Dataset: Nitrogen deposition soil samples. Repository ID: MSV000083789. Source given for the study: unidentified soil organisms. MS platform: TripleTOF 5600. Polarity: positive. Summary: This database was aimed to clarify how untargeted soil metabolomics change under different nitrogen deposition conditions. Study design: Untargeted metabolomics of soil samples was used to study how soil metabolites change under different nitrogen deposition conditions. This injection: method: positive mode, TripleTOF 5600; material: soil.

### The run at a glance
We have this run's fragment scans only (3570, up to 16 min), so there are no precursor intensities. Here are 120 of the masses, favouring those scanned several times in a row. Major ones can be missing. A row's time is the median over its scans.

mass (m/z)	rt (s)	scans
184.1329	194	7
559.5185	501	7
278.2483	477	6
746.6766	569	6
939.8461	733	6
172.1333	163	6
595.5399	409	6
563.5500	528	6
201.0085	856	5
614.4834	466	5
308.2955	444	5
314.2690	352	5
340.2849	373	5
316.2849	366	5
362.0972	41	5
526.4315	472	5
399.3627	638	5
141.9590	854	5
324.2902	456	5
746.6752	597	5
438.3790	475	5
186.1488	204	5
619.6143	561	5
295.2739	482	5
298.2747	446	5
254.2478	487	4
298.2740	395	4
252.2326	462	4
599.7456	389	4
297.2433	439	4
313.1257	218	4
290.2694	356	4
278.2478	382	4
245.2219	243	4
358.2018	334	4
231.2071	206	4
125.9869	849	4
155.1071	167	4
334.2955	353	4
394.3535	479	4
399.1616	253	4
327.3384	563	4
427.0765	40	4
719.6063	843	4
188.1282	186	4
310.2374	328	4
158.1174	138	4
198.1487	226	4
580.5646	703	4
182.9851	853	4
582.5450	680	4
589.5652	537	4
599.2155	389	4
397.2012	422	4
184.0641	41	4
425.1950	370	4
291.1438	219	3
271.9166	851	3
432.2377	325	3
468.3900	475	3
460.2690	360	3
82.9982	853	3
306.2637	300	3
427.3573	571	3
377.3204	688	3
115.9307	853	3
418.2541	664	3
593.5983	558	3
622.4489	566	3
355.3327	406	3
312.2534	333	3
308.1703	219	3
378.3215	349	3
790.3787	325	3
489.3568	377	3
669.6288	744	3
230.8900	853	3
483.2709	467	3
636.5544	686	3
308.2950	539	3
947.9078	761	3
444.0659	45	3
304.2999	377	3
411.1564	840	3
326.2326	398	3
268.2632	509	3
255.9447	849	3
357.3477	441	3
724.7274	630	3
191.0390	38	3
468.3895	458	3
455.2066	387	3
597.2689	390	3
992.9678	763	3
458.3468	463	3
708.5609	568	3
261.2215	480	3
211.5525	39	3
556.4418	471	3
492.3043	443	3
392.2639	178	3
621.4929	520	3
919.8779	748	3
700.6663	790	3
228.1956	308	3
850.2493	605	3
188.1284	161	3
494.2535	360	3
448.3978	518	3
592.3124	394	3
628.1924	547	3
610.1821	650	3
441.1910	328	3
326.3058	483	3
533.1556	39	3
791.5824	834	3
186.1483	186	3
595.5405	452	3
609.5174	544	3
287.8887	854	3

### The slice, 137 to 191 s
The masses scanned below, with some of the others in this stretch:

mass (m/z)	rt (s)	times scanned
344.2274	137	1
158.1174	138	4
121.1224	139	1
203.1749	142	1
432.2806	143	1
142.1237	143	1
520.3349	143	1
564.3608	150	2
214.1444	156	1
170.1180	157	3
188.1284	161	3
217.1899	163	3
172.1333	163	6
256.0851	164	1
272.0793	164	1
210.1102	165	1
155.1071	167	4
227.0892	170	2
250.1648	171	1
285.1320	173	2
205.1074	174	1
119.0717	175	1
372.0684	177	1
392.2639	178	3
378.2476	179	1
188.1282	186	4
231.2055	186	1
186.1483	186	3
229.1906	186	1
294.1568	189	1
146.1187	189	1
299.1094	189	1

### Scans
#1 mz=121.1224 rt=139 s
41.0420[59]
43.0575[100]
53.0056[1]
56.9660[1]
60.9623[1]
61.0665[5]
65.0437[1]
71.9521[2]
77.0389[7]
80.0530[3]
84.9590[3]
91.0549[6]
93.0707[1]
No confident match or formula.

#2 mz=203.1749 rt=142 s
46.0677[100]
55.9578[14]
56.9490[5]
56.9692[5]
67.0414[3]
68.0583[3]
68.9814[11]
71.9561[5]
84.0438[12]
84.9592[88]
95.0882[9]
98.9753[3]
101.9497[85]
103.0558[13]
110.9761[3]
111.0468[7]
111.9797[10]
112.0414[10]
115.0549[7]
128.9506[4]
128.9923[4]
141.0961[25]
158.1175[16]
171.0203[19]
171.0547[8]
Neutral losses: C2H7N to 158.1175.

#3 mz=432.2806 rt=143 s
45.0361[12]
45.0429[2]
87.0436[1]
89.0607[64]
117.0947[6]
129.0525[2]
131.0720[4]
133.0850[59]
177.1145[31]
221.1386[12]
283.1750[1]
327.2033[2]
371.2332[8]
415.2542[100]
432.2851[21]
Ion formula C18H42NO10+; adduct and structure open. Confidence 1.00.
Peaks:
432.2851 = C18H42NO10+ precursor
415.2542 = C18H39O10+ loss of NH3
221.1386 = C10H21O5+
133.0850 = C6H13O3+
89.0607 = C4H9O2+

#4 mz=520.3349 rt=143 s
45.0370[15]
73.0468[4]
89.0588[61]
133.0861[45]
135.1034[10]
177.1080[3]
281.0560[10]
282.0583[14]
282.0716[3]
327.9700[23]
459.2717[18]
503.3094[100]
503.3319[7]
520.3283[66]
[M+NH4]+ of C22H46O12; best candidate, uncertain: undecaethylene glycol, OCCOCCOCCOCCOCCOCCOCCOCCOCCOCCOCCO. Confidence 0.62.
Peaks:
520.3283 = C22H50NO12+ precursor
503.3094 = C22H47O12+ loss of NH3
133.0861 = C6H13O3+
89.0588 = C4H9O2+
Chance of each structure for C22H46O12 [M+NH4]+:
undecaethylene glycol, OCCOCCOCCOCCOCCOCCOCCOCCOCCOCCOCCO, p=62%
something else, p=38%

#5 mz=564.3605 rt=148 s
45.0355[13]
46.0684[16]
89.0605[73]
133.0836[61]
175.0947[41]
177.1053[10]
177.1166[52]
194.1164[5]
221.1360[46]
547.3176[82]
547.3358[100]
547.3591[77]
Ion formula C24H54NO13+; adduct and structure open.

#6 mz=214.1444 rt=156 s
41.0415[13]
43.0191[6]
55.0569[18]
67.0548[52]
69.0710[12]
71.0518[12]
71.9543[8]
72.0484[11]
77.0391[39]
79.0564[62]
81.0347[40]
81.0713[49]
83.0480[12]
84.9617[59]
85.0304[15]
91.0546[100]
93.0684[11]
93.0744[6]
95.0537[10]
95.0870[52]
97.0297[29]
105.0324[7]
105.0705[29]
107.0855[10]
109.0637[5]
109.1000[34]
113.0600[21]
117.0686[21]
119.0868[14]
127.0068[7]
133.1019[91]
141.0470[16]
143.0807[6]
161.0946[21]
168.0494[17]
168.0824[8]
Best ion formula, uncertain: C11H20NO3+. Confidence 0.51.
Peaks:
133.1019 = C10H13+
119.0868 = C9H11+
117.0686 = C9H9+
113.0600 = C6H9O2+
109.1000 = C8H13+
109.0637 = C7H9O+
107.0855 = C8H11+
105.0705 = C8H9+
105.0324 = C7H5O+
97.0297 = C5H5O2+
95.0870 = C7H11+
91.0546 = C7H7+
83.0480 = C5H7O+
81.0713 = C6H9+
81.0347 = C5H5O+
77.0391 = C6H5+
69.0710 = C5H9+
67.0548 = C5H7+
43.0191 = C2H3O+

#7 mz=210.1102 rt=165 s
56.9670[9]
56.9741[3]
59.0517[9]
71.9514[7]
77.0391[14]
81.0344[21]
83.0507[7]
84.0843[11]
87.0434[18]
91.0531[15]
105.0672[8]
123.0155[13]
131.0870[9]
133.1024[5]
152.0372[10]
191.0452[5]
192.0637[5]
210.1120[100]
Ion formula C9H17NNaO3+; adduct and structure open. Another ion of the same compound would help confirm this.

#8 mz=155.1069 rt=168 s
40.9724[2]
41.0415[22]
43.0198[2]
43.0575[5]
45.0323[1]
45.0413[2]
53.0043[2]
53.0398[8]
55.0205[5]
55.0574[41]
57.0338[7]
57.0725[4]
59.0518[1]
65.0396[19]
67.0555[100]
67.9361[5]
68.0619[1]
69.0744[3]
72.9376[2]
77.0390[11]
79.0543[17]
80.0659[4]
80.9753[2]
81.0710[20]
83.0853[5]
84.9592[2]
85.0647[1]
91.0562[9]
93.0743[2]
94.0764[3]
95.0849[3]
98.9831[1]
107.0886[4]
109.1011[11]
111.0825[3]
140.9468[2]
Ion formula C9H15O2+; adduct and structure open. Confidence 1.00.
Peaks:
109.1011 = C8H13+ loss of CH2O2
83.0853 = C6H11+ loss of C3H4O2
81.0710 = C6H9+ loss of C3H6O2
79.0543 = C6H7+ loss of C3H8O2
77.0390 = C6H5+
67.0555 = C5H7+ loss of C4H8O2
65.0396 = C5H5+ loss of C4H10O2
57.0338 = C3H5O+ loss of C6H10O
53.0398 = C4H5+

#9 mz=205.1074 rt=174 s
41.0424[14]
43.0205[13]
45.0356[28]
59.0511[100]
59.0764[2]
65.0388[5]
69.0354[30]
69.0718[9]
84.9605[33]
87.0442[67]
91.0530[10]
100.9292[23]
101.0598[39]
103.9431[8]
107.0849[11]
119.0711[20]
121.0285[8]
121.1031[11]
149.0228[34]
Likely formula C9H16O5 ([M+H]+, ion C9H17O5+). Much of the strong signal is not assigned to this ion.

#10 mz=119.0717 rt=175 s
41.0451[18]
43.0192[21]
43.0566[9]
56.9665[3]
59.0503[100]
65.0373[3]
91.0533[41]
Neutral losses: C2H4O2 to 59.0503. By mass alone: 59.0503 C3H7O+, 43.0192 C2H3O+.

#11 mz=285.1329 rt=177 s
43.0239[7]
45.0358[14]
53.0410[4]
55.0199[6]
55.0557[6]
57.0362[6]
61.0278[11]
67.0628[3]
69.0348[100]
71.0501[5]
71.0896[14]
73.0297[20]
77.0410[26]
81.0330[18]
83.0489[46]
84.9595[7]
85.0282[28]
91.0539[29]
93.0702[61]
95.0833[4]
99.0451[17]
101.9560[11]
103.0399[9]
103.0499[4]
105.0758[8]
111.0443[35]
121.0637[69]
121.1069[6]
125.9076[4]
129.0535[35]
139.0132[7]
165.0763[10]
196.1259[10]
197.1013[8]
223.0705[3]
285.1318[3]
Likely formula C14H20O6 ([M+H]+, ion C14H21O6+). Confidence 0.95.
Peaks:
285.1318 = C14H21O6+ precursor
197.1013 = C7H17O6+ loss of C7H4
165.0763 = C6H13O5+
129.0535 = C6H9O3+
121.0637 = C8H9O+
111.0443 = C6H7O2+
103.0399 = C4H7O3+
99.0451 = C5H7O2+
93.0702 = C7H9+
91.0539 = C7H7+
85.0282 = C4H5O2+
83.0489 = C5H7O+
81.0330 = C5H5O+
73.0297 = C3H5O2+
71.0501 = C4H7O+
69.0348 = C4H5O+
61.0278 = C2H5O2+
55.0557 = C4H7+
Chance of each structure for C14H20O6 [M+H]+:
Cc1ccc(C2OCC(O)C(C(O)C(O)CO)O2)cc1, p=11%
Cc1ccc(C2OC(CO)C(O)C(C(O)CO)O2)cc1, p=9%
OCC(O)C1OCc2ccccc2COC1C(O)CO, p=6%
something else, p=74%

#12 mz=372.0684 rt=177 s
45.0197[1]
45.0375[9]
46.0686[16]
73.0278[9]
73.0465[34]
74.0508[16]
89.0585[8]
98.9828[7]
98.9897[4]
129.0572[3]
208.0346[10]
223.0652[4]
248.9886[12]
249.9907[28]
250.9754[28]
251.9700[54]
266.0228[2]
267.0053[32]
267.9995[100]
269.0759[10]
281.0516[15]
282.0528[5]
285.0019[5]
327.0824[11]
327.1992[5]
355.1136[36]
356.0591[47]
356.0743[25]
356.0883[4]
By mass alone: 89.0585 C4H9O2+, 73.0278 C3H5O2+.

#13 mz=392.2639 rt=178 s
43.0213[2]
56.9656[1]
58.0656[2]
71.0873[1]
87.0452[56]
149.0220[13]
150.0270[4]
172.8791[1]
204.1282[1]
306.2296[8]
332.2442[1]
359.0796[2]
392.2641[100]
Best ion formula, uncertain: C19H38NO7+. The call may need more than this one scan. Confidence 0.55.
Peaks:
392.2641 = C19H38NO7+ precursor
306.2296 = C15H32NO5+ loss of C4H6O2
149.0220 = C8H5O3+
87.0452 = C4H7O2+

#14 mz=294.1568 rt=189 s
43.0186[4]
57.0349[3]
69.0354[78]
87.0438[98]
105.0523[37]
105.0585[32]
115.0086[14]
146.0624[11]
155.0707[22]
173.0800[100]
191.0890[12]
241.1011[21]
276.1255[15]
Ion formula C12H24NO7+; adduct and structure open. Confidence 1.00.
Peaks:
173.0800 = C8H13O4+
155.0707 = C8H11O3+
87.0438 = C4H7O2+
43.0186 = C2H3O+

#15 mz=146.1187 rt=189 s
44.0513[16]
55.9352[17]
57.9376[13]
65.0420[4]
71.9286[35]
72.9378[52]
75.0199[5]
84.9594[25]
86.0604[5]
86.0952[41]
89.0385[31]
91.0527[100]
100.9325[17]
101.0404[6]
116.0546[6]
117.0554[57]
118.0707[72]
Best ion formula, uncertain: C7H16NO2+. May be an in-source fragment. Much of the strong signal is not assigned to this ion.

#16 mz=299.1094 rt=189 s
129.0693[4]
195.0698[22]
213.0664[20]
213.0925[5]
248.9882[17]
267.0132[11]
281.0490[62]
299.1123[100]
Ion formula C12H20NaO7+; adduct and structure open. Another ion of the same compound would help confirm this. Much of the strong signal is not assigned to this ion.

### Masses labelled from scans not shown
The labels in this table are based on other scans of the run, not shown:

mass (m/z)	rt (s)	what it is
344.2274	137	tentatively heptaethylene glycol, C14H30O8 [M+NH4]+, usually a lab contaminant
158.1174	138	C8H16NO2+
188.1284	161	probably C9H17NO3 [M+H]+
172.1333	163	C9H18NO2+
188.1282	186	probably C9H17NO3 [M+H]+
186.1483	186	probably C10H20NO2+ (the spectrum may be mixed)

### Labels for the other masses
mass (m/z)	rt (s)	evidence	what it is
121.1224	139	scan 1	not assigned
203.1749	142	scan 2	not assigned
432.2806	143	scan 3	C18H42NO10+
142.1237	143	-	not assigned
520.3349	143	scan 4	tentatively undecaethylene glycol, C22H46O12 [M+NH4]+, usually a lab contaminant
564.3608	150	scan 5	probably C24H54NO13+
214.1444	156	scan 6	tentatively C11H20NO3+
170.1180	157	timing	probably [M+H-H2O]+ of the molecule that gives 188.1284 (C9H17NO3)
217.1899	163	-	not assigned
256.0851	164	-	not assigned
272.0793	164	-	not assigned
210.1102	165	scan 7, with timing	probably [M+Na]+ of the molecule that gives 188.1284 (C9H17NO3)
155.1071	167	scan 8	C9H15O2+
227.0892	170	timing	probably [M+Na]+ of the molecule that gives 205.1074 (C9H16O5)
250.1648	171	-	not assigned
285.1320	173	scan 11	probably C14H20O6 [M+H]+
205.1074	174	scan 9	probably C9H16O5 [M+H]+ (the spectrum may be mixed)
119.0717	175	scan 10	not assigned
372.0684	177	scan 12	not assigned
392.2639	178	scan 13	tentatively C19H38NO7+
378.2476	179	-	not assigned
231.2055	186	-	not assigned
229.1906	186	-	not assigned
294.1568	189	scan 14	C12H24NO7+
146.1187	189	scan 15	tentatively C7H16NO2+ (the spectrum may be mixed)
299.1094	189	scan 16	probably C12H20NaO7+ (the spectrum may be mixed)

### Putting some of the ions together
- At 161 s, 3 masses probably come from one molecule, C9H17NO3: 188.1284 [M+H]+, 210.1102 [M+Na]+ and 170.1180 [M+H-H2O]+.
- At 174 s, 2 masses probably come from one molecule, C9H16O5: 205.1074 [M+H]+ and 227.0892 [M+Na]+.